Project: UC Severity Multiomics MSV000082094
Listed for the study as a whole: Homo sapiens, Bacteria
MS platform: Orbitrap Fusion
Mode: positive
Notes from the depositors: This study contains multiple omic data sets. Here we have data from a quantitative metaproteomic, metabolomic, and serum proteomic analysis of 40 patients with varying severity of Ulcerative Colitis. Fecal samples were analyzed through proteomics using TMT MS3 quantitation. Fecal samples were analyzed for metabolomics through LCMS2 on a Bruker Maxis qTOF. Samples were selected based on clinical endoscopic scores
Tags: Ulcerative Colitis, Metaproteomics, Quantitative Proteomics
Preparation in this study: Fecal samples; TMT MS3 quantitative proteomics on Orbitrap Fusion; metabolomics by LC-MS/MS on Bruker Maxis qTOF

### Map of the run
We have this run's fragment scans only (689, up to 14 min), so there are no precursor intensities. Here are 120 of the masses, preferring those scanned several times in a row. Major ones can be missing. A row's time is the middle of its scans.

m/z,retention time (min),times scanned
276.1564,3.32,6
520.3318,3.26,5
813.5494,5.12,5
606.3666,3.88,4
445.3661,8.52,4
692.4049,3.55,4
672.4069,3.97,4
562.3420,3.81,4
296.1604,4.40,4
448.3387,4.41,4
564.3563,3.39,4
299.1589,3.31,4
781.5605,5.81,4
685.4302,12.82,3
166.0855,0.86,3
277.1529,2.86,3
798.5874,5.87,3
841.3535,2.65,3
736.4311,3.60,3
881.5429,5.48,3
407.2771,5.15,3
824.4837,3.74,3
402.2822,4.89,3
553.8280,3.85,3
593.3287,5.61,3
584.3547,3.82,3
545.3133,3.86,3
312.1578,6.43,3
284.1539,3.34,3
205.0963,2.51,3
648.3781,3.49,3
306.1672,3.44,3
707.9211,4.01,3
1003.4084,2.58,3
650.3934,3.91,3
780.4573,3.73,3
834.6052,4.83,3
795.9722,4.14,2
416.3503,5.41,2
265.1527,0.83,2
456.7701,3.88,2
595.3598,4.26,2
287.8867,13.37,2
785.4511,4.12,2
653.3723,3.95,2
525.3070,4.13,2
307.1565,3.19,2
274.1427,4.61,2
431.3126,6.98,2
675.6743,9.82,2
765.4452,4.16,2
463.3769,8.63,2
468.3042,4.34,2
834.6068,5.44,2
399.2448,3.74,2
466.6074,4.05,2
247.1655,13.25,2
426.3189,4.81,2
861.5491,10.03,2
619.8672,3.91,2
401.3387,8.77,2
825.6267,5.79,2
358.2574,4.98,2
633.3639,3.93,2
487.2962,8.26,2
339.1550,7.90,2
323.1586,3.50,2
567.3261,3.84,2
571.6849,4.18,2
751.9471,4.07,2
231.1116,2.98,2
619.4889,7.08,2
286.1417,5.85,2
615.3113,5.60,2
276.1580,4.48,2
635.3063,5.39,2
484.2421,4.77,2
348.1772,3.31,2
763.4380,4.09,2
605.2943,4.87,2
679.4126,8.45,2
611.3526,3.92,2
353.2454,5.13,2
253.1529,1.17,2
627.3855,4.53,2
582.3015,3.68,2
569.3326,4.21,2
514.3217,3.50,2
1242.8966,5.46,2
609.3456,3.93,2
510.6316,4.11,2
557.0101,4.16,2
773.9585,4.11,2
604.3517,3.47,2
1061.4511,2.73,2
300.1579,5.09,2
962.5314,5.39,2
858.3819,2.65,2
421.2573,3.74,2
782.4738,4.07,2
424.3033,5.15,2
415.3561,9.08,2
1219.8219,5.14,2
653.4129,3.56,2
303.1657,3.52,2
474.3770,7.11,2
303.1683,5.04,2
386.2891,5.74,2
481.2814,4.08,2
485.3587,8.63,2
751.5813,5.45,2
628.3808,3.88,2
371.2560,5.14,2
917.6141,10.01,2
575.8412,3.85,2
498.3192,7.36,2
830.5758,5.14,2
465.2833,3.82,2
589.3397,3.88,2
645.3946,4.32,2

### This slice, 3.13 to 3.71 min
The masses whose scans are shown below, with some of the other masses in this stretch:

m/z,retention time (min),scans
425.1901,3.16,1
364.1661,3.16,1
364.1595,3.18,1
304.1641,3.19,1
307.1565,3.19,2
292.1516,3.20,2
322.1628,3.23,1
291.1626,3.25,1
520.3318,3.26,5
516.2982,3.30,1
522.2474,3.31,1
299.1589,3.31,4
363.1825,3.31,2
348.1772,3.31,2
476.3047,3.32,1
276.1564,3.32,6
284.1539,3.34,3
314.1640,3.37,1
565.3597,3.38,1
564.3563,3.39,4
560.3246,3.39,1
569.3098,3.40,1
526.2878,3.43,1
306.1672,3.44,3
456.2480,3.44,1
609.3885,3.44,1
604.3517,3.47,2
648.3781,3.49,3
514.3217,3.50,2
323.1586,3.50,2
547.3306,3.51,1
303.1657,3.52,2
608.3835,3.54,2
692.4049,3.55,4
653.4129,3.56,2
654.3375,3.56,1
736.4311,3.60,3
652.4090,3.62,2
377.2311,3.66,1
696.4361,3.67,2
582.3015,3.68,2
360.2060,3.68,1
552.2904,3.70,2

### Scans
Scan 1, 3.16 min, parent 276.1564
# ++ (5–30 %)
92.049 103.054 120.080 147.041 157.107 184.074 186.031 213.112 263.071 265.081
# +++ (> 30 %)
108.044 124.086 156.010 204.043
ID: Unknown.

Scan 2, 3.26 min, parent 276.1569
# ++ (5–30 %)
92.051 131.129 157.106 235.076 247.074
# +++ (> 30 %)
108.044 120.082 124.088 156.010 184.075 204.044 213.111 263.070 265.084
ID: Low-mass fragments fit 131.129 C5H15N4+, 120.082 C8H10N+.

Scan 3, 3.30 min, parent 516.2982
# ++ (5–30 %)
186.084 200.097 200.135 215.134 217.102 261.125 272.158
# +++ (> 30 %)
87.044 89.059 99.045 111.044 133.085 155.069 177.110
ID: Low-mass fragments fit 99.045 C5H7O2+, 89.059 C4H9O2+, 87.044 C4H7O2+.

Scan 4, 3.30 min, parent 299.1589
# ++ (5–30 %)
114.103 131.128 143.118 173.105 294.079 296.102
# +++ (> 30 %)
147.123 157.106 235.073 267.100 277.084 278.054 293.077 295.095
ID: Low-mass fragments fit 147.123 C5H15N4O+, 131.128 C5H15N4+.

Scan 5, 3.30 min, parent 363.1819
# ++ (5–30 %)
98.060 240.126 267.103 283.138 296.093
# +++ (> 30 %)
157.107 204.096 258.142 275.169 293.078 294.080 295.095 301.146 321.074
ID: Unassigned.

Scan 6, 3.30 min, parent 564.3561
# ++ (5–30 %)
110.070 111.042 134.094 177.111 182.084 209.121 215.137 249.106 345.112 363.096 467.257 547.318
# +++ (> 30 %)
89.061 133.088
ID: Tentative composition C24H54NO13+. This scan alone may not settle the call.

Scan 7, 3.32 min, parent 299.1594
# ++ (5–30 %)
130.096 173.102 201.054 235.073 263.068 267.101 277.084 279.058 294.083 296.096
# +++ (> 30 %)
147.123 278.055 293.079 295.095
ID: Low-mass fragments fit 147.123 C5H15N4O+, 130.096 C5H12N3O+.

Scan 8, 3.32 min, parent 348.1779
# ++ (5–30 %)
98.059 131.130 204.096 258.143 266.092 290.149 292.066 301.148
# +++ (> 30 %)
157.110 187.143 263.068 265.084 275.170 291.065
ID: Low-mass fragments fit 131.130 C5H15N4+.

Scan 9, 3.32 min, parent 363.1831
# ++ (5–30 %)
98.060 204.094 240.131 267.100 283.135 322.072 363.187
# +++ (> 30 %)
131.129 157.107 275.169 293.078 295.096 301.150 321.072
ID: Low-mass fragments fit 131.129 C5H15N4+.

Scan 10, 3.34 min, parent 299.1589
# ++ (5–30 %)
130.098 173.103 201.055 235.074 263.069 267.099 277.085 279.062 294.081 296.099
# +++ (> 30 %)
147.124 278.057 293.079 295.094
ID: Low-mass fragments fit 147.124 C5H15N4O+.

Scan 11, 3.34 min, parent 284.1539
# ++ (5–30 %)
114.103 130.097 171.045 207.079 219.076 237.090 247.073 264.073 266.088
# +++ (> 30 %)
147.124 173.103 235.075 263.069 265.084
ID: Low-mass fragments fit 147.124 C5H15N4O+.

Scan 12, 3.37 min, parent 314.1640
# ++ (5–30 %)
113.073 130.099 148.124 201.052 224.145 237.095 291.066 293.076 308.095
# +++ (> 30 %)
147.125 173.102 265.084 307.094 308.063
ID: Unknown.

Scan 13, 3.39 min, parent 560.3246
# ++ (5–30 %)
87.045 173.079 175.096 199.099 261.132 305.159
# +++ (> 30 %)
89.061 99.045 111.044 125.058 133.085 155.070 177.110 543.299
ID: The ion is C24H50NO13+. Estimated probability 0.99.
Assigned peaks:
- 87.045: C4H7O2+
- 89.061: C4H9O2+
- 99.045: C5H7O2+
- 111.044: C6H7O2+
- 125.058: C7H9O2+
- 133.085: C6H13O3+
- 155.070: C8H11O3+
- 173.079: C8H13O4+
- 175.096: C8H15O4+
- 261.132: C12H21O6+
- 305.159: C14H25O7+
- 543.299: C24H47O13+

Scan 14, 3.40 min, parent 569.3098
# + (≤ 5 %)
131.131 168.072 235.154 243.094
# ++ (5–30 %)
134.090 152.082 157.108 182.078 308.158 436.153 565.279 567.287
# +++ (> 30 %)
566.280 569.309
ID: Tentative composition C24H50NaO13+. This ion alone may not settle the call.

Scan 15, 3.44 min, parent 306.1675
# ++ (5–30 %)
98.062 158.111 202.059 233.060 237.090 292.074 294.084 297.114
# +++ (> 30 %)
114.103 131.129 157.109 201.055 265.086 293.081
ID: Low-mass fragments fit 131.129 C5H15N4+.

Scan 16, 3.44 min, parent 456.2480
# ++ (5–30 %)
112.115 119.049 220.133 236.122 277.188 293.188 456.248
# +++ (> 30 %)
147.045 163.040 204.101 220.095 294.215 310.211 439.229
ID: Likely formula C25H33N3O5 ([M+H]+, ion C25H34N3O5+). Estimated probability 0.91.
Ranked candidates for C25H33N3O5 [M+H]+:
- NCCCNCCCCN(C(=O)C=Cc1ccc(O)cc1)C(=O)CCc1ccc(O)c(O)c1 (0.17)
- O=C(C=Cc1ccc(O)cc1)NCCCNCCCCNC(=O)CCc1ccc(O)c(O)c1 (in silico) (0.07)
- O=C(C=Cc1ccc(O)c(O)c1)NCCCNCCCCNC(=O)CCc1ccc(O)cc1 (in silico) (0.05)
- not listed (0.71)
Assigned peaks:
- 119.049: C8H7O+
- 147.045: C9H7O2+
- 163.040: C9H7O3+
- 204.101: C12H14NO2+
- 220.095: C12H14NO3+
- 220.133: C13H18NO2+
- 236.122: C8H18N3O5+
- 294.215: C16H28N3O2+
- 310.211: C16H28N3O3+
- 456.248: C25H34N3O5+ (precursor)

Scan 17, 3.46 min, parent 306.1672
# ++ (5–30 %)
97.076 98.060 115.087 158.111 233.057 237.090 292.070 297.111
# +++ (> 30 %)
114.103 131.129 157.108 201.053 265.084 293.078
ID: Low-mass fragments fit 131.129 C5H15N4+, 115.087 C5H11N2O+, 97.076 C5H9N2+.

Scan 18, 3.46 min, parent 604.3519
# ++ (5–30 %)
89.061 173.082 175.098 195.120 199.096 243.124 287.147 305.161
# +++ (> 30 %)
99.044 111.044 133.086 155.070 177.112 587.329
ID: The ion is C26H54NO14+. Estimated probability 0.98.
Assigned peaks:
- 89.061: C4H9O2+
- 99.044: C5H7O2+
- 111.044: C6H7O2+
- 133.086: C6H13O3+
- 155.070: C8H11O3+
- 177.112: C8H17O4+
- 199.096: C10H15O4+
- 287.147: C14H23O6+
- 305.161: C14H25O7+
- 587.329: C26H51O14+

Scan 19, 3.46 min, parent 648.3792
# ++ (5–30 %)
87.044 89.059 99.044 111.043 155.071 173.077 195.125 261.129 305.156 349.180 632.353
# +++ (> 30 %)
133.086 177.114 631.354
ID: The ion is C28H58NO15+. Estimated probability 0.96.
Assigned peaks:
- 87.044: C4H7O2+
- 89.059: C4H9O2+
- 99.044: C5H7O2+
- 111.043: C6H7O2+
- 133.086: C6H13O3+
- 155.071: C8H11O3+
- 261.129: C19H17O+
- 305.156: C14H25O7+
- 349.180: C23H25O3+
- 631.354: C28H55O15+

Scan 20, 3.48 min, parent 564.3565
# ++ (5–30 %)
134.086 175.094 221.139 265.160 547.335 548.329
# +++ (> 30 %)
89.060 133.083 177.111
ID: dodecaethylene glycol, OCCOCCOCCOCCOCCOCCOCCOCCOCCOCCOCCOCCO; C24H50O13, [M+NH4]+. No standard was run. Some main peaks are unassigned, so the spectrum may be mixed.

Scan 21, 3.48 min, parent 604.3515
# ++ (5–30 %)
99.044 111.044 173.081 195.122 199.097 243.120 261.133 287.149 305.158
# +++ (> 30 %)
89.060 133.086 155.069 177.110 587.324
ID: Likely formula C26H50O14 ([M+NH4]+, ion C26H54NO14+). Estimated probability 0.94.
Assigned peaks:
- 89.060: C4H9O2+
- 99.044: C5H7O2+
- 111.044: C6H7O2+
- 133.086: C6H13O3+
- 155.069: C8H11O3+
- 173.081: C8H13O4+
- 177.110: C8H17O4+
- 195.122: C8H19O5+
- 199.097: C10H15O4+
- 243.120: C12H19O5+
- 261.133: C12H21O6+
- 287.149: C14H23O6+
- 305.158: C14H25O7+
- 587.324: C26H51O14+

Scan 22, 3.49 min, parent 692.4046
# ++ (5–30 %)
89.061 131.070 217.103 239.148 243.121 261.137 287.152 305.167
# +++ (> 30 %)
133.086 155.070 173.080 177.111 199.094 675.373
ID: The ion is C30H62NO16+. Estimated probability 0.95.
Assigned peaks:
- 131.070: C6H11O3+
- 133.086: C6H13O3+
- 155.070: C8H11O3+
- 173.080: C8H13O4+
- 177.111: C8H17O4+
- 239.148: C10H23O6+
- 243.121: C12H19O5+
- 675.373: C30H59O16+

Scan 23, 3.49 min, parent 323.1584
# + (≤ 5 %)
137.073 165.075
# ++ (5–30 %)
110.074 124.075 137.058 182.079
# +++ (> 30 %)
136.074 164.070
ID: The ion is C16H23N2O5+. Estimated probability 0.98.
Assigned peaks:
- 124.075: C7H10NO+
- 136.074: C8H10NO+
- 137.058: C8H9O2+
- 164.070: C9H10NO2+
- 182.079: C9H12NO3+

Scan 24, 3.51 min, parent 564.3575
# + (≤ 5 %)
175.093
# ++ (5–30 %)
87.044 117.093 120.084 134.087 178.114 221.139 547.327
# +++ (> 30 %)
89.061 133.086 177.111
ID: Level 3: C24H50O13 | [M+NH4]+ | dodecaethylene glycol or isomer | OCCOCCOCCOCCOCCOCCOCCOCCOCCOCCOCCOCCO. Compound class: Organic oxygen compounds > Organooxygen compounds.
Assigned peaks:
- 87.044: C4H7O2+
- 89.061: C4H9O2+
- 133.086: C6H13O3+
- 177.111: C8H17O4+
- 221.139: C10H21O5+

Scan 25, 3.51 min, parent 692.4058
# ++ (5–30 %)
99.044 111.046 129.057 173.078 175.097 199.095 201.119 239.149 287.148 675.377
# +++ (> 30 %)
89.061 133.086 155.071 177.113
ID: Tentative composition C30H62NO16+. Estimated probability 0.52.
Assigned peaks:
- 99.044: C5H7O2+
- 133.086: C6H13O3+
- 155.071: C8H11O3+
- 175.097: C8H15O4+
- 199.095: C10H15O4+
- 239.149: C10H23O6+
- 287.148: C14H23O6+
- 675.377: C30H59O16+

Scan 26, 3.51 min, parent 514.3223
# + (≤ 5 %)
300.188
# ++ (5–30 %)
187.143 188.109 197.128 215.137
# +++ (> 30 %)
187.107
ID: Tentative composition C24H44N5O7+. Estimated probability 0.67.
Assigned peaks:
- 187.107: C8H15N2O3+
- 187.143: C9H19N2O2+
- 197.128: C10H17N2O2+

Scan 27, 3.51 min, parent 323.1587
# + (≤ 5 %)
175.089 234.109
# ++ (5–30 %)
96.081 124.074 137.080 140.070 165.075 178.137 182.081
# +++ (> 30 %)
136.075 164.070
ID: The ion is C16H23N2O5+. Estimated probability 0.92.
Assigned peaks:
- 96.081: C6H10N+
- 136.075: C8H10NO+
- 140.070: C7H10NO2+
- 164.070: C9H10NO2+
- 182.081: C9H12NO3+

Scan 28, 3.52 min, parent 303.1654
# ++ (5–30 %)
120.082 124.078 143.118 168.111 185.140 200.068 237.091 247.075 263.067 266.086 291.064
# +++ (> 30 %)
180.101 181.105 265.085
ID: Low-mass fragments fit 143.118 C7H15N2O+.

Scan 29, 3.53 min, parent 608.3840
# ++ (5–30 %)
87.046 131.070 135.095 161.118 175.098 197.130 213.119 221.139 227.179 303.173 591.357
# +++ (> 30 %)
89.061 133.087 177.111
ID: [M+NH4]+ of C26H54O14, probably HO-PEG13-OH, OCCOCCOCCOCCOCCOCCOCCOCCOCCOCCOCCOCCOCCO. Estimated probability 0.72. Class: Organooxygen compounds. This scan alone may not settle the call.
Ranked candidates for C26H54O14 [M+NH4]+:
- HO-PEG13-OH, OCCOCCOCCOCCOCCOCCOCCOCCOCCOCCOCCOCCOCCO (0.72)
- not listed (0.28)
Assigned peaks:
- 131.070: C6H11O3+
- 133.087: C6H13O3+ from *CCOCCOCCO
- 161.118: C8H17O3+
- 177.111: C8H17O4+ from *CCOCCOCCOCCO
- 221.139: C10H21O5+ from *CCOCCOCCOCCOCCO
- 227.179: C17H23+
- 303.173: C22H23O+
- 591.357: C26H55O14+

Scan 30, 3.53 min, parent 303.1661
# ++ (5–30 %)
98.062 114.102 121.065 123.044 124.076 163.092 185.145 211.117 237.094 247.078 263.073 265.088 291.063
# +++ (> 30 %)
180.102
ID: Tentative composition C12H23N4O5+. The call may need more than this one scan. Estimated probability 0.55.
Assigned peaks:
- 114.102: C5H12N3+
- 121.065: C8H9O+
- 123.044: C7H7O2+
- 124.076: C7H10NO+
- 180.102: C10H14NO2+
- 211.117: C9H15N4O2+

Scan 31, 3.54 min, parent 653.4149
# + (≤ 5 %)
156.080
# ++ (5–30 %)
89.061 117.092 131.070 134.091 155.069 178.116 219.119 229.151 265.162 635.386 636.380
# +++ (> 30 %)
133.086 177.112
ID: Tentatively HO-PEG14-OH, OCCOCCOCCOCCOCCOCCOCCOCCOCCOCCOCCOCCOCCOCCO (C28H58O15, [M+NH4]+). What was isolated is the M+1 isotope of that ion. Estimated probability 0.63.

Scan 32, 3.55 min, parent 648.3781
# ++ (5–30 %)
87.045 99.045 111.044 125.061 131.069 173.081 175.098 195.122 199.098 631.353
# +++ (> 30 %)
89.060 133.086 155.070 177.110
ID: Likely formula C28H54O15 ([M+NH4]+, ion C28H58NO15+). Estimated probability 0.91.
Ranked candidates for C28H54O15 [M+NH4]+:
- OCCOCCOCCOCCOCCOCCOC1COC2C(OCCOCCOCCOCCOCCO)COC12 (in silico) (0.08)
- O=C(O)CCCCC(=O)OCCOCCOCCOCCOCCOCCOCCOCCOCCOCCOCCO (0.05)
- not listed (0.87)
Assigned peaks:
- 87.045: C4H7O2+
- 89.060: C4H9O2+
- 99.045: C5H7O2+
- 111.044: C6H7O2+
- 125.061: C7H9O2+
- 131.069: C6H11O3+
- 133.086: C6H13O3+
- 155.070: C8H11O3+
- 173.081: C8H13O4+
- 177.110: C8H17O4+
- 195.122: C8H19O5+
- 631.353: C28H55O15+

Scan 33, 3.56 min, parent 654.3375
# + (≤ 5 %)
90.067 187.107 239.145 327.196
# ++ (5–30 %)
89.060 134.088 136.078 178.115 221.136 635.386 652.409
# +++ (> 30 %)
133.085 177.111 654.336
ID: Low-mass fragments fit 89.060 C4H9O2+.

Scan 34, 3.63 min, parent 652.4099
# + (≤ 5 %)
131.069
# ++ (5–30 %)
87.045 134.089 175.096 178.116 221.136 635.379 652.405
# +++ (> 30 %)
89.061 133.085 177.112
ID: Formula C28H58O15, ion [M+NH4]+. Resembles HO-PEG14-OH (O(CCOCCOCCOCCO)CCOCCOCCOCCOCCOCCOCCOCCOCCOCCO) but not peak for peak; possibly an isomer.
Assigned peaks:
- 87.045: C4H7O2+
- 89.061: C4H9O2+
- 131.069: C6H11O3+
- 133.085: C6H13O3+
- 175.096: C8H15O4+
- 177.112: C8H17O4+
- 221.136: C10H21O5+
- 652.405: C28H62NO15+ (precursor)

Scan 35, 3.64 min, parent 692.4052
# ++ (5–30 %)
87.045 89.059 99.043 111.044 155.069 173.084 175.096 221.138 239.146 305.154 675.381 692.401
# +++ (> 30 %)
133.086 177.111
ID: Tentative composition C30H62NO16+. Estimated probability 0.52.
Assigned peaks:
- 87.045: C4H7O2+
- 89.059: C4H9O2+
- 99.043: C5H7O2+
- 111.044: C6H7O2+
- 133.086: C6H13O3+
- 155.069: C8H11O3+
- 175.096: C8H15O4+
- 177.111: C8H17O4+
- 221.138: C10H21O5+
- 305.154: C21H21O2+
- 675.381: C30H59O16+
- 692.401: C30H62NO16+ (precursor)

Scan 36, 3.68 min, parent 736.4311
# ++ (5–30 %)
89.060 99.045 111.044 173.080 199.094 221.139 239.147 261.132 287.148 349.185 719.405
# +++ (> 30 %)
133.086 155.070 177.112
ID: Tentative composition C32H66NO17+. Estimated probability 0.56.
Assigned peaks:
- 89.060: C4H9O2+
- 99.045: C5H7O2+
- 111.044: C6H7O2+
- 133.086: C6H13O3+
- 155.070: C8H11O3+
- 173.080: C8H13O4+
- 177.112: C8H17O4+
- 199.094: C10H15O4+
- 221.139: C10H21O5+
- 239.147: C10H23O6+
- 261.132: C12H21O6+
- 287.148: C14H23O6+
- 349.185: C16H29O8+
- 719.405: C32H63O17+

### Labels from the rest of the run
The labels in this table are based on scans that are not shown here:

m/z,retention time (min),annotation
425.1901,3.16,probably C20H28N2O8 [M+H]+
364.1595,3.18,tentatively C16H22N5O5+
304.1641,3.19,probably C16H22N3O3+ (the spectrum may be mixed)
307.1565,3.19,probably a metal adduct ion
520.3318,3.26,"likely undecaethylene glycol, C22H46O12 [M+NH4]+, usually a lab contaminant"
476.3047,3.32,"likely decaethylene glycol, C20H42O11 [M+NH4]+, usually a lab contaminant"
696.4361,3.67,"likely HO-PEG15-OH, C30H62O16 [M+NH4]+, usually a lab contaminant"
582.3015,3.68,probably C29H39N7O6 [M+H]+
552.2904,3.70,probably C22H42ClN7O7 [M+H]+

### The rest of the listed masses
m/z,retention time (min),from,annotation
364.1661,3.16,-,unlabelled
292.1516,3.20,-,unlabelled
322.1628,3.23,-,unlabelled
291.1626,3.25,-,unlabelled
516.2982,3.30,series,"likely an ethoxylated polymer, one of a series with steps of C2H4O"
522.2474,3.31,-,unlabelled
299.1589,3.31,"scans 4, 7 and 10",unlabelled
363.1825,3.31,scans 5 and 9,unlabelled
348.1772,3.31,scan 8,unlabelled
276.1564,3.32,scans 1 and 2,unlabelled
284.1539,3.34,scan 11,unlabelled
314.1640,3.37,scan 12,unlabelled
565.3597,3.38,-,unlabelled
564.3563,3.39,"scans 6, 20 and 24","likely dodecaethylene glycol, C24H50O13 [M+NH4]+ (the spectrum may be mixed), usually a lab contaminant"
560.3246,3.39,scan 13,"C24H50NO13+, in a PEG-type series, so probably a contaminant"
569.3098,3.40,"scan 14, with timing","probably [M+Na]+ of the molecule that gives 564.3563 (likely dodecaethylene glycol), usually a lab contaminant"
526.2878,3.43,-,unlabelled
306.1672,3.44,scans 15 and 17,unlabelled
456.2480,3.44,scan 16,probably C25H33N3O5 [M+H]+
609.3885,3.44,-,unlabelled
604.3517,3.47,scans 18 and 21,"probably C26H50O14 [M+NH4]+, in a PEG-type series, so probably a contaminant"
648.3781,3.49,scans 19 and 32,"probably C28H54O15 [M+NH4]+, in a PEG-type series, so probably a contaminant"
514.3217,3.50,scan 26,tentatively C24H44N5O7+
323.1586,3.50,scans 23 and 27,C16H23N2O5+
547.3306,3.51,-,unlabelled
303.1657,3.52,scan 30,tentatively C12H23N4O5+
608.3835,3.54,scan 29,"likely HO-PEG13-OH, C26H54O14 [M+NH4]+, usually a lab contaminant"
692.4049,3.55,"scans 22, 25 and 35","C30H62NO16+, in a PEG-type series, so probably a contaminant"
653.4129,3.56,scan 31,perhaps an isotope peak of C28H62NO15+
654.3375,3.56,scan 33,unlabelled
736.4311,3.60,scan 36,"tentatively C32H66NO17+, in a PEG-type series, so probably a contaminant"
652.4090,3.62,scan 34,"tentatively HO-PEG14-OH or an isomer, C28H58O15 [M+NH4]+, usually a lab contaminant"
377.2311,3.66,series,"likely an ethoxylated polymer, one of a series with steps of C2H4O"
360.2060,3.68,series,"likely an ethoxylated polymer, one of a series with steps of C2H4O"

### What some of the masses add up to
- At 3.39 min, 2 masses probably come from one molecule, likely dodecaethylene glycol (C24H50O13), usually a lab contaminant: 564.3563 [M+NH4]+ and 569.3098 [M+Na]+.